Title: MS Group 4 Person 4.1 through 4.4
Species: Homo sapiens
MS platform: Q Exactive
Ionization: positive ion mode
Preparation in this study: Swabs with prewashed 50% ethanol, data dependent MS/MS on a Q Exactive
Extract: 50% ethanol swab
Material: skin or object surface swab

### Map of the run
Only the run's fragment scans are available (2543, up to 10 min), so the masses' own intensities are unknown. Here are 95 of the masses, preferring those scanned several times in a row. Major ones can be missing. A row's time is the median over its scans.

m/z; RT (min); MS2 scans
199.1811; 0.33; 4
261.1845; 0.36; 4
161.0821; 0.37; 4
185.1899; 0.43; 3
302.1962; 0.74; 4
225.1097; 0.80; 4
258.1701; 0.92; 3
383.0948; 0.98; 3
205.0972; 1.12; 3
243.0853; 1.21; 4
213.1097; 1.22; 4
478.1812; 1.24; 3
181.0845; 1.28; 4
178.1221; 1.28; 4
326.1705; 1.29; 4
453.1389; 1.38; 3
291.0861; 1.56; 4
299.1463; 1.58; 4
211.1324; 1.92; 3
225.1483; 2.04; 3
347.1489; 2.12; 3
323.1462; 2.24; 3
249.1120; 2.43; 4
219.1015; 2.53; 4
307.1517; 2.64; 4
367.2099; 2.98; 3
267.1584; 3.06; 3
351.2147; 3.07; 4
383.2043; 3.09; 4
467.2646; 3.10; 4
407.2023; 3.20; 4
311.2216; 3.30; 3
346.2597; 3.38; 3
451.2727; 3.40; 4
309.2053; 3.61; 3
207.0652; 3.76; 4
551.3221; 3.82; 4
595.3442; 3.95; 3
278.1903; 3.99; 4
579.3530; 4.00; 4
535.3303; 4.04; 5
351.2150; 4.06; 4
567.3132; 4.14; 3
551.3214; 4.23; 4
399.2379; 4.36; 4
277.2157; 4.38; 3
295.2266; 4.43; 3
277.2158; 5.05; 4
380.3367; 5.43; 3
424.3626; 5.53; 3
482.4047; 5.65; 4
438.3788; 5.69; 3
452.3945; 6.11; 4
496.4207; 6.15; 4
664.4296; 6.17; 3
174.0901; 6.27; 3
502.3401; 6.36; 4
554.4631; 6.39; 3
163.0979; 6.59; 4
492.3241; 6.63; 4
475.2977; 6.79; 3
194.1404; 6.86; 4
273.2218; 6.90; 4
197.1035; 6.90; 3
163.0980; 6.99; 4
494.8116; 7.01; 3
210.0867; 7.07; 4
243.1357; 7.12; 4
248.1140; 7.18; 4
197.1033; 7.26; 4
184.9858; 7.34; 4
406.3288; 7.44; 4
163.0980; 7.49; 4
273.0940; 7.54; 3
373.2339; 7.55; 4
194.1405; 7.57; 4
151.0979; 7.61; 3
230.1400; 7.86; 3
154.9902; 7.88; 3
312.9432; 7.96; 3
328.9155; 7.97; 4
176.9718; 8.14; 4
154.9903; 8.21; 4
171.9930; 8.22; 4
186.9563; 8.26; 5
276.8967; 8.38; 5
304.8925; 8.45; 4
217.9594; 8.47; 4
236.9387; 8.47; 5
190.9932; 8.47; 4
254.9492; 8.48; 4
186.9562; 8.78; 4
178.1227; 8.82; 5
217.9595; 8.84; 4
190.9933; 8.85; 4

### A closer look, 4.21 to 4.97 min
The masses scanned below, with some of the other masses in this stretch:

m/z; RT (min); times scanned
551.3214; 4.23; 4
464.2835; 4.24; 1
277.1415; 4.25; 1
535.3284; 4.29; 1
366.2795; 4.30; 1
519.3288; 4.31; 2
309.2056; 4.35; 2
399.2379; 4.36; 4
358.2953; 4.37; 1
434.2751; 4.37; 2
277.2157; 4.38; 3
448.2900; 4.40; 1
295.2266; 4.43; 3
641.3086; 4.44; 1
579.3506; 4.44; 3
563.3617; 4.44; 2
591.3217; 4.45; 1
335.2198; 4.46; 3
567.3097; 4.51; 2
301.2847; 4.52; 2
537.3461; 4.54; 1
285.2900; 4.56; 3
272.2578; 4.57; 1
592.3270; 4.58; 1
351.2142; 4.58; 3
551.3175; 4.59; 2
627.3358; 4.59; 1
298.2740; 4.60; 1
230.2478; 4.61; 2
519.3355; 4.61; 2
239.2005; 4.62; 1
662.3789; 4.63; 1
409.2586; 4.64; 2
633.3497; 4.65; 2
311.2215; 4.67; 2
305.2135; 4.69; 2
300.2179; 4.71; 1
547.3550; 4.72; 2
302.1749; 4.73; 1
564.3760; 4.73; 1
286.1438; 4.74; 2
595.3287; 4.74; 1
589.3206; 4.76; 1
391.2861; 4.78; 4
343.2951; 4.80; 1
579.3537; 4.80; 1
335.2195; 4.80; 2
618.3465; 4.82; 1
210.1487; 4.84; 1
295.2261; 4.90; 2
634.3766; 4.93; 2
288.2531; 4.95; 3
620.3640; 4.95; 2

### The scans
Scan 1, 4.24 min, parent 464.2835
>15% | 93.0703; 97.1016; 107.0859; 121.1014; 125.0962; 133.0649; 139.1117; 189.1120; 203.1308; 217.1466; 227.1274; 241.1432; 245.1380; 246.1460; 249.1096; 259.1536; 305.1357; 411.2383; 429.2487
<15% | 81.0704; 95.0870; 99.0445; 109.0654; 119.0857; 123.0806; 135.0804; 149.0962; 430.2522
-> Composition C22H42NO9+; not identified further.
Peak assignments:
81.0704 C6H9+
93.0703 C7H9+
97.1016 C7H13+
99.0445 C5H7O2+
107.0859 C8H11+
109.0654 C7H9O+
119.0857 C9H11+
121.1014 C9H13+
123.0806 C8H11O+
125.0962 C8H13O+
133.0649 C9H9O+
135.0804 C9H11O+
139.1117 C9H15O+
149.0962 C10H13O+
189.1120 C9H17O4+
203.1308 C13H17NO+•
217.1466 C14H19NO+•
227.1274 C12H19O4+
241.1432 C13H21O4+
245.1380 C12H21O5+
259.1536 C13H23O5+
411.2383 C22H35O7+ loss of 2 H2O + NH3
429.2487 C22H37O8+ loss of H2O + NH3

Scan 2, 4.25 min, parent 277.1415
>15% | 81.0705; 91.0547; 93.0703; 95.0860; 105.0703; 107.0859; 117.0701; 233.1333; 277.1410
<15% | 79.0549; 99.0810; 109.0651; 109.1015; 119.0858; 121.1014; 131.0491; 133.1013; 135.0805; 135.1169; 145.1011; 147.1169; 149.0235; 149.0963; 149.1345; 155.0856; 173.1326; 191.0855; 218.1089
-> Fragments with one fitting formula: 155.0856 C12H11+, 149.0963 C10H13O+, 147.1169 C11H15+, 145.1011 C11H13+, 135.1169 C10H15+, 135.0805 C9H11O+, 133.1013 C10H13+, 121.1014 C9H13+, 119.0858 C9H11+, 109.1015 C8H13+, 109.0651 C7H9O+, 107.0859 C8H11+, 105.0703 C8H9+, 99.0810 C6H11O+, 95.0860 C7H11+, 93.0703 C7H9+, 91.0547 C7H7+, 81.0705 C6H9+, 79.0549 C6H7+.

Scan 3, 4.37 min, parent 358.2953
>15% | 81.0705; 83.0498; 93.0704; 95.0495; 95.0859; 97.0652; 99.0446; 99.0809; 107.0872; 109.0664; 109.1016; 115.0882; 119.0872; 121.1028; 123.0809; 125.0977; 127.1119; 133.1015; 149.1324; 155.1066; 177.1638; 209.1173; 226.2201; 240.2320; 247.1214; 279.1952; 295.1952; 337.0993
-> Tentative composition C20H40NO4+. Another ion of the same compound would help confirm this.

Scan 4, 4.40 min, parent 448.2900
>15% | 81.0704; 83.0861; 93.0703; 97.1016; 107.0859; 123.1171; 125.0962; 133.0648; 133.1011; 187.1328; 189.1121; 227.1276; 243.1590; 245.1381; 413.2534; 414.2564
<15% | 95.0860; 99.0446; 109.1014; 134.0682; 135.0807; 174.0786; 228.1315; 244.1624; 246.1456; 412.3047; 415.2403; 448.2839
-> Tentative composition C22H42NO8+.
Peak assignments:
81.0704 C6H9+
83.0861 C6H11+
93.0703 C7H9+
95.0860 C7H11+
97.1016 C7H13+
99.0446 C5H7O2+
107.0859 C8H11+
109.1014 C8H13+
123.1171 C9H15+
125.0962 C8H13O+
133.0648 C9H9O+
133.1011 C10H13+
135.0807 C9H11O+
187.1328 C10H19O3+
189.1121 C9H17O4+
227.1276 C12H19O4+
243.1590 C13H23O4+
245.1381 C12H21O5+
413.2534 C22H37O7+ loss of H2O + NH3

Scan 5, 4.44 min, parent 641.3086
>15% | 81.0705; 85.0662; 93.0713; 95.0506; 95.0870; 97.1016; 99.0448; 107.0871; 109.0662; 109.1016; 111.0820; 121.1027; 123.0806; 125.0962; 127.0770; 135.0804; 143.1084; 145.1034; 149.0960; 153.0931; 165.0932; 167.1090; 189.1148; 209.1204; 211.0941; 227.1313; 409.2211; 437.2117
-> Fragments with one fitting formula: 149.0960 C10H13O+, 135.0804 C9H11O+, 125.0962 C8H13O+, 123.0806 C8H11O+, 109.1016 C8H13+, 99.0448 C5H7O2+, 97.1016 C7H13+, 81.0705 C6H9+.

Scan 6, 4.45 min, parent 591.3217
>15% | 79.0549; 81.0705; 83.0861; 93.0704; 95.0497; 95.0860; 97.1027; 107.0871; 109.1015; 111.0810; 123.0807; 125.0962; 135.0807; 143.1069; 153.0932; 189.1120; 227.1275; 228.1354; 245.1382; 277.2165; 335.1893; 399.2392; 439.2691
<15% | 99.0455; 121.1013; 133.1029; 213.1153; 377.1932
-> Fragments with one fitting formula: 143.1069 C8H15O2+, 135.0807 C9H11O+, 125.0962 C8H13O+, 123.0807 C8H11O+, 121.1013 C9H13+, 111.0810 C7H11O+, 109.1015 C8H13+, 95.0860 C7H11+, 95.0497 C6H7O+, 93.0704 C7H9+, 83.0861 C6H11+, 81.0705 C6H9+, 79.0549 C6H7+.

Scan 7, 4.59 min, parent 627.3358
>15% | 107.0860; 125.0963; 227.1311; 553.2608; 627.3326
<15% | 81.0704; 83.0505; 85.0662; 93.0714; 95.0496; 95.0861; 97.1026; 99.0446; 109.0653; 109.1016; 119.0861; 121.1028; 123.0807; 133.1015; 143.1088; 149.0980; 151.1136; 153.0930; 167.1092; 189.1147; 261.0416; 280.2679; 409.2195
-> Tentative composition C30H52NaO12+. Another ion of the same compound would help confirm this.

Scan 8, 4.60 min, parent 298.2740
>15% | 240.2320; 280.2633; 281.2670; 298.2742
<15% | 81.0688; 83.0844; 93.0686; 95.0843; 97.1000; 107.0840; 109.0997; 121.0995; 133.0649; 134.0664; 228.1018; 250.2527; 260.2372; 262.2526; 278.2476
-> Composition C18H36NO2+; not identified further. Another ion of the same compound would help confirm this.
Peak assignments:
240.2320 C15H30NO+ loss of C3H6O
250.2527 C17H32N+ loss of CH4O2
262.2526 C18H32N+ loss of 2 H2O
280.2633 C18H34NO+ loss of H2O
298.2742 C18H36NO2+ precursor

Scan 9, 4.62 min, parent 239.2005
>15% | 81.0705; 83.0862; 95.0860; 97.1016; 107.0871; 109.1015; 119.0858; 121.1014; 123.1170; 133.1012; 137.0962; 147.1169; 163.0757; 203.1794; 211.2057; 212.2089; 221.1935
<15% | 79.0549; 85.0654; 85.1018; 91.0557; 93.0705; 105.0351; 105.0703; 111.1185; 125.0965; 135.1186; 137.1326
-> Composition C15H27O2+; not identified further.
Peak assignments:
79.0549 C6H7+
81.0705 C6H9+
83.0862 C6H11+
85.0654 C5H9O+
85.1018 C6H13+
93.0705 C7H9+
95.0860 C7H11+
97.1016 C7H13+
105.0703 C8H9+
109.1015 C8H13+
119.0858 C9H11+
121.1014 C9H13+
123.1170 C9H15+
125.0965 C8H13O+
137.0962 C9H13O+
137.1326 C10H17+
203.1794 C15H23+ loss of 2 H2O
211.2057 C14H27O+ loss of CO

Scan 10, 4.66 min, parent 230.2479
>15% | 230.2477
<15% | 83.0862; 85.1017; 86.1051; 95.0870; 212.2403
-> Composition C14H32NO+; not identified further.
Peak assignments:
83.0862 C6H11+
85.1017 C6H13+
230.2477 C14H32NO+ precursor

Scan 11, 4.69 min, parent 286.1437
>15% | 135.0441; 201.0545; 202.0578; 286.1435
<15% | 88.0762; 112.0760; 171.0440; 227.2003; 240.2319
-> [M+H]+, C17H19NO3, O=C(C=CC=Cc1ccc2c(c1)OCO2)N1CCCCC1, Piperine [level 2].
Peak assignments:
112.0760 C6H10NO+ (piece *C(=O)N1CCCCC1)
135.0441 C8H7O2+
171.0440 C11H7O2+
201.0545 C12H9O3+ (piece *C(=O)C=CC=Cc1ccc2c(c1)OCO2)
286.1435 C17H20NO3+ precursor

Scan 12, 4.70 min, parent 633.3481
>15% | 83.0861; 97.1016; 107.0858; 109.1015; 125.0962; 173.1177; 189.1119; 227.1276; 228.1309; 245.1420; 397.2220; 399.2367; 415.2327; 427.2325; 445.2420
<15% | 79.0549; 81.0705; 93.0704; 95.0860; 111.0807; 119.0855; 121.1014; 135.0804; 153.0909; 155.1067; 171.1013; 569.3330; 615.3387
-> Tentative composition C31H53O13+. Another ion of the same compound would help confirm this.
Peak assignments:
79.0549 C6H7+
81.0705 C6H9+
83.0861 C6H11+
93.0704 C7H9+
95.0860 C7H11+
97.1016 C7H13+
107.0858 C8H11+
109.1015 C8H13+
111.0807 C7H11O+
119.0855 C9H11+
121.1014 C9H13+
125.0962 C8H13O+
135.0804 C9H11O+
153.0909 C9H13O2+
155.1067 C9H15O2+
171.1013 C9H15O3+
173.1177 C9H17O3+
189.1119 C9H17O4+
227.1276 C12H19O4+
397.2220 C21H33O7+
399.2367 C21H35O7+
415.2327 C21H35O8+
427.2325 C22H35O8+
445.2420 C22H37O9+
569.3330 C30H49O10+ loss of CH2O2 + H2O
615.3387 C31H51O12+ loss of H2O

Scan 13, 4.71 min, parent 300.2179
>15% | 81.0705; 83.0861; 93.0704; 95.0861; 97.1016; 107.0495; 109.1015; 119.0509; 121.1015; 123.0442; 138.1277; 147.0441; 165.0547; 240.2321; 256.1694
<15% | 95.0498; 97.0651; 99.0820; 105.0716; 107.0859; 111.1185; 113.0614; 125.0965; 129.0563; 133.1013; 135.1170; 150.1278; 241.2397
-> A weak lead: FA 13:1 amide of serine, C16H29NO4, [M+H]+.
Peak assignments:
81.0705 C6H9+
83.0861 C6H11+
93.0704 C7H9+
95.0498 C6H7O+
95.0861 C7H11+
97.0651 C6H9O+
97.1016 C7H13+
107.0495 C7H7O+
107.0859 C8H11+
109.1015 C8H13+
121.1015 C9H13+
123.0442 C7H7O2+
125.0965 C8H13O+
133.1013 C10H13+
135.1170 C10H15+
138.1277 C9H16N+
147.0441 C9H7O2+
150.1278 C10H16N+
165.0547 C9H9O3+

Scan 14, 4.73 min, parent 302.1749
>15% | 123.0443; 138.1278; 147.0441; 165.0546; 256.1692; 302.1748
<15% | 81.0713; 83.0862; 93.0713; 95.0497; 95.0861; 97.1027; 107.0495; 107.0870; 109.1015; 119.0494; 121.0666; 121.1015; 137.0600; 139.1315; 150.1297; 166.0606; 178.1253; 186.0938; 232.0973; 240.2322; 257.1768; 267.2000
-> Likely formula C18H23NO3 ([M+H]+, ion C18H24NO3+).
Peak assignments:
83.0862 C6H11+
95.0497 C6H7O+
95.0861 C7H11+
107.0495 C7H7O+
109.1015 C8H13+
119.0494 C8H7O+
121.1015 C9H13+
123.0443 C7H7O2+
137.0600 C8H9O2+
138.1278 C9H16N+
147.0441 C9H7O2+
165.0546 C9H9O3+
232.0973 C13H14NO3+ loss of C5H10
256.1692 C17H22NO+ loss of CH2O2
302.1748 C18H24NO3+ precursor

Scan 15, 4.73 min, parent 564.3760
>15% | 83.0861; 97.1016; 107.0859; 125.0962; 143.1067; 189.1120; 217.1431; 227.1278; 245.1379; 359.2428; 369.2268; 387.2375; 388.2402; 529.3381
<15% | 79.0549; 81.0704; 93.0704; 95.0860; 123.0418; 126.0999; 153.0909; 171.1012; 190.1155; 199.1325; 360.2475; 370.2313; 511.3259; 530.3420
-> Likely formula C28H50O10 ([M+NH4]+, ion C28H54NO10+).
Peak assignments:
79.0549 C6H7+
81.0704 C6H9+
83.0861 C6H11+
93.0704 C7H9+
95.0860 C7H11+
97.1016 C7H13+
107.0859 C8H11+
125.0962 C8H13O+
143.1067 C8H15O2+
153.0909 C9H13O2+
171.1012 C9H15O3+
189.1120 C9H17O4+
199.1325 C11H19O3+
217.1431 C11H21O4+
227.1278 C12H19O4+
245.1379 C12H21O5+
359.2428 C19H35O6+
387.2375 C20H35O7+
511.3259 C28H47O8+ loss of 2 H2O + NH3
529.3381 C28H49O9+ loss of H2O + NH3

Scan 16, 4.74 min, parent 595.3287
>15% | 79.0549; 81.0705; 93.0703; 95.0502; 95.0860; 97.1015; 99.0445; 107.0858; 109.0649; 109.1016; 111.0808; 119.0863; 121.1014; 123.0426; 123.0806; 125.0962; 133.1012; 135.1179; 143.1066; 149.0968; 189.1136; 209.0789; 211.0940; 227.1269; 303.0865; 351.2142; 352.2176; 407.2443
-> Fragments with one fitting formula: 149.0968 C10H13O+, 143.1066 C8H15O2+, 133.1012 C10H13+, 125.0962 C8H13O+, 123.0806 C8H11O+, 121.1014 C9H13+, 119.0863 C9H11+, 111.0808 C7H11O+, 109.1016 C8H13+, 109.0649 C7H9O+, 107.0858 C8H11+, 99.0445 C5H7O2+, 97.1015 C7H13+, 95.0860 C7H11+, 93.0703 C7H9+, 81.0705 C6H9+, 79.0549 C6H7+.

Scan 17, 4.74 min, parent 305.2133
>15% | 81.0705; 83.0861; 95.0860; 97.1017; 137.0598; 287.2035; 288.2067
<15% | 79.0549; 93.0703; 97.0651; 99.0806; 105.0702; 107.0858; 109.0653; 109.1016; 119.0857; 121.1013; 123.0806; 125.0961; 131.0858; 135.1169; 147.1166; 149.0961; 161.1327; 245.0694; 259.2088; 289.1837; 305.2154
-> Losses from the precursor: H2O to 287.2035. Ranked ion formulas (unconfirmed): C16H33O3S+ 0.76. If right, neutral C16H32O3S, [M+H]+. If C16H33O3S+: assigned ions: 289.1837 C15H29O3S+, 287.2035 C16H31O2S+, 259.2088 C15H31OS+, 161.1327 C12H17+, 149.0961 C10H13O+, 147.1166 C11H15+, 135.1169 C10H15+, 131.0858 C10H11+, 125.0961 C8H13O+, 123.0806 C8H11O+, 121.1013 C9H13+, 119.0857 C9H11+, 109.1016 C8H13+, 109.0653 C7H9O+, 107.0858 C8H11+, 105.0702 C8H9+, 99.0806 C6H11O+, 97.1017 C7H13+, 97.0651 C6H9O+, 95.0860 C7H11+, 93.0703 C7H9+, 83.0861 C6H11+, 81.0705 C6H9+, 79.0549 C6H7+.

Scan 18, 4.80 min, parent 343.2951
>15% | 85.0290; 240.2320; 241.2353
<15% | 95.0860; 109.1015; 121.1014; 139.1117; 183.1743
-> Formula C19H38N2O3, ion [M+H]+. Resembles Lauramidopropyl betaine (CCCCCCCCCCCC(=O)NCCC[N+](C)(C)CC(=O)[O-]) but not peak for peak; possibly an isomer. Branching and double-bond position are not determined by this spectrum.
Peak assignments:
95.0860 C7H11+
109.1015 C8H13+
183.1743 C12H23O+
240.2320 C15H30NO+

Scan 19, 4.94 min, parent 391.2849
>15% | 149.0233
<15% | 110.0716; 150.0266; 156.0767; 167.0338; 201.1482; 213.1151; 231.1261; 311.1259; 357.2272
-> Likely formula C24H38O4 ([M+H]+, ion C24H39O4+).
Peak assignments:
149.0233 C8H5O3+
167.0338 C8H7O4+
201.1482 C11H21O3+

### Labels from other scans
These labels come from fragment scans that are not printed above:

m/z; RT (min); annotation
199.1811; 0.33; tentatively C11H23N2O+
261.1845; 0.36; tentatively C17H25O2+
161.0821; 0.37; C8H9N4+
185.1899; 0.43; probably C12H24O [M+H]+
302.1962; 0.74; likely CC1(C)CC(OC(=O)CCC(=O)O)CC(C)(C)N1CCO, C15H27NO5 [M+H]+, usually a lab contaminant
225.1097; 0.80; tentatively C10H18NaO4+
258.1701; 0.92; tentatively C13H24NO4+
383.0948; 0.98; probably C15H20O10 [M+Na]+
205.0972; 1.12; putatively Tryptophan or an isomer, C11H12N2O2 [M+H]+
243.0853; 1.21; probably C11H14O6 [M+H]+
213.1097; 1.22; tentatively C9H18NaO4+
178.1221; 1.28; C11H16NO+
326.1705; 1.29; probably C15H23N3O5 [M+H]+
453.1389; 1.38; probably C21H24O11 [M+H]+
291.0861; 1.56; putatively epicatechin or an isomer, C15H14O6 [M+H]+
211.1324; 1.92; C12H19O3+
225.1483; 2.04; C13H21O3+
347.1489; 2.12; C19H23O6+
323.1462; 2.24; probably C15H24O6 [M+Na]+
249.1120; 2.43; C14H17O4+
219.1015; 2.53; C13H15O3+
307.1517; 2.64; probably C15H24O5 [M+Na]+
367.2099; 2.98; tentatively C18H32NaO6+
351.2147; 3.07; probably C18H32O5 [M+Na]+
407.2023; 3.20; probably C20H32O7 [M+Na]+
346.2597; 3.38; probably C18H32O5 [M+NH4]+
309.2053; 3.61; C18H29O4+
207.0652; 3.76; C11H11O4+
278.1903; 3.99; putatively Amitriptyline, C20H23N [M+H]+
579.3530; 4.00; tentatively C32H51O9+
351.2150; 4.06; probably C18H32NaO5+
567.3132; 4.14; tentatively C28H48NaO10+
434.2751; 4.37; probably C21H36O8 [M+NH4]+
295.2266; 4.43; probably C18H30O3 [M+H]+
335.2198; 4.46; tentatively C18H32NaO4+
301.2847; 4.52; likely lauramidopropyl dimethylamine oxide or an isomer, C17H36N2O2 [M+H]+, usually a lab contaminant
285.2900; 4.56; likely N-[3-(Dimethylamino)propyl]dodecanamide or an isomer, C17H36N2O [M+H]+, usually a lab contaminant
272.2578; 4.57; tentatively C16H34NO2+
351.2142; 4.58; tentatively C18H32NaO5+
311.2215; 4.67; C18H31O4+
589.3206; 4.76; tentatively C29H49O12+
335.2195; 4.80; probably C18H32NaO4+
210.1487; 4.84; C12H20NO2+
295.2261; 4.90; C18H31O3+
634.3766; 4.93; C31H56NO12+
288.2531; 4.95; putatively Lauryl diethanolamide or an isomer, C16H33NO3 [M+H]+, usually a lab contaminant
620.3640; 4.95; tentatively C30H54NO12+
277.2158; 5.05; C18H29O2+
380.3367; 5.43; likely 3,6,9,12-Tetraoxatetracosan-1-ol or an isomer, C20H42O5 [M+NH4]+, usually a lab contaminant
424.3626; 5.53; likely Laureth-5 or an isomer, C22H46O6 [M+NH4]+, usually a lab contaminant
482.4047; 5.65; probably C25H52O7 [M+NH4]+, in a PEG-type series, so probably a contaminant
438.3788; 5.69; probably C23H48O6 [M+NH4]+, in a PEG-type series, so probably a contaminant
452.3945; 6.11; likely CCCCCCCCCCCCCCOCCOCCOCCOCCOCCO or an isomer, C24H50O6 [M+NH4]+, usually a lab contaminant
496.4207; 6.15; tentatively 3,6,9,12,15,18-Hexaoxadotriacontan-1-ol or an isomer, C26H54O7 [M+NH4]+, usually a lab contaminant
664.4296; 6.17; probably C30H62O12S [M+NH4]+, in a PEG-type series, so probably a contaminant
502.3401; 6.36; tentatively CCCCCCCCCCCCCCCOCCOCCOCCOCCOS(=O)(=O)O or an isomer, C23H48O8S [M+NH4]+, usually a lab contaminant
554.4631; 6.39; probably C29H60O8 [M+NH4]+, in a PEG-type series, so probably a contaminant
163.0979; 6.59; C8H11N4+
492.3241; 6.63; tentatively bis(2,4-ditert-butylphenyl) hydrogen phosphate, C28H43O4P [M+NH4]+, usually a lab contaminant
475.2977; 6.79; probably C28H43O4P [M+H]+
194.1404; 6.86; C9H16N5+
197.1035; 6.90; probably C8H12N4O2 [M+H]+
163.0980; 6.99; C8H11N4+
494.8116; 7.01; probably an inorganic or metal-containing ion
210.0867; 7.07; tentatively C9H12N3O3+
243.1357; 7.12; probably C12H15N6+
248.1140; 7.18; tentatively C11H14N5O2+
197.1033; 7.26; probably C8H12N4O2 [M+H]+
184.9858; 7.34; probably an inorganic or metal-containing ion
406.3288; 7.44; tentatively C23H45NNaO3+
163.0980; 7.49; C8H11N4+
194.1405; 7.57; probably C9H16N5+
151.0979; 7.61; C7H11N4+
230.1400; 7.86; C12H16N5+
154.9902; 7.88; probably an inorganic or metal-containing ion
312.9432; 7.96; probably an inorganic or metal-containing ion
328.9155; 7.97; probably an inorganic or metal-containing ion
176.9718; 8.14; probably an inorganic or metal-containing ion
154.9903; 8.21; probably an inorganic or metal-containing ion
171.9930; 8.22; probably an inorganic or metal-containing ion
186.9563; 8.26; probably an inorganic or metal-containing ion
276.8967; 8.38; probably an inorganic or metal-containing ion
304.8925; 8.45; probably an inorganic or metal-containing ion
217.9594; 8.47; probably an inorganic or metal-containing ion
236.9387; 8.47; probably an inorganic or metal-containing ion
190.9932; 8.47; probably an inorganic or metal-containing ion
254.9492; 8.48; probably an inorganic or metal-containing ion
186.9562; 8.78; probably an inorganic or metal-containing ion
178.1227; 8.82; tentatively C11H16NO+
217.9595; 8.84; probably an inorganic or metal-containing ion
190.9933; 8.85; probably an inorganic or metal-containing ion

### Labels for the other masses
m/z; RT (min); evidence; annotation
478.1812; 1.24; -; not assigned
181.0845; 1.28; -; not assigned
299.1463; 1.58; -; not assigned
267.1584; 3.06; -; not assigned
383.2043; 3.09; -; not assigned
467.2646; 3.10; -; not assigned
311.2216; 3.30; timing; probably [M+H-H2O]+ of the molecule that gives 346.2597 (C18H32O5)
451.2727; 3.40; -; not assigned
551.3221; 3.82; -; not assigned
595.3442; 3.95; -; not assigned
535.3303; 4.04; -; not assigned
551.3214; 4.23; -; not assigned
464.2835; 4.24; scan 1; C22H42NO9+
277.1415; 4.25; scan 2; not assigned
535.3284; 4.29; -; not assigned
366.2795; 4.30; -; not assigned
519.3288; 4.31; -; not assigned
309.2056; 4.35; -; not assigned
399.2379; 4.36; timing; probably [M+H-H2O]+ of the molecule that gives 434.2751 (C21H36O8)
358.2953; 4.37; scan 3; tentatively C20H40NO4+
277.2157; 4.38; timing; probably [M+H-H2O]+ of the molecule that gives 295.2266 (C18H30O3)
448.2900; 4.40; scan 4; tentatively C22H42NO8+
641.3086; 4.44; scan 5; not assigned
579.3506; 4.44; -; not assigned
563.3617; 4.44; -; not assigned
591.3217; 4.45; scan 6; not assigned
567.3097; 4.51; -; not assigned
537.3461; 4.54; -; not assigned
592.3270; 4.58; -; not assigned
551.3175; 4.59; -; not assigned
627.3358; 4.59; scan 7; tentatively C30H52NaO12+
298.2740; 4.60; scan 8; probably C18H36NO2+
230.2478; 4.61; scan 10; C14H32NO+
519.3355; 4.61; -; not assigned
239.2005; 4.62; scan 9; C15H27O2+
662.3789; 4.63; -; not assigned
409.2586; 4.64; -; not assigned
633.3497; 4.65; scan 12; tentatively C31H53O13+
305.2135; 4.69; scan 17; not assigned
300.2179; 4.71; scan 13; tentatively FA 13:1 amide of serine, C16H29NO4 [M+H]+
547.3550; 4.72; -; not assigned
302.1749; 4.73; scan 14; probably C18H23NO3 [M+H]+
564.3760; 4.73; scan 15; probably C28H50O10 [M+NH4]+
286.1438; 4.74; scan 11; putatively Piperine, C17H19NO3 [M+H]+
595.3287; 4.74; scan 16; not assigned
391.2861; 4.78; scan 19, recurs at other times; probably C24H38O4 [M+H]+ (perhaps background, or a peak's tail)
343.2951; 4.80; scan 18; tentatively Lauramidopropyl betaine or an isomer, C19H38N2O3 [M+H]+, usually a lab contaminant
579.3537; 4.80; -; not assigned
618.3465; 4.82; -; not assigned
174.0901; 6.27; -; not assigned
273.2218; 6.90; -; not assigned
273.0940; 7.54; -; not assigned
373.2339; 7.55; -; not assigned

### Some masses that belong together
- At 3.38 min, 2 masses probably come from one molecule, C18H32O5: 346.2597 [M+NH4]+ and 311.2216 [M+H-H2O]+.
- At 4.37 min, 2 masses probably come from one molecule, C21H36O8: 434.2751 [M+NH4]+ and 399.2379 [M+H-H2O]+.
- At 4.43 min, 2 masses probably come from one molecule, C18H30O3: 295.2266 [M+H]+ and 277.2157 [M+H-H2O]+.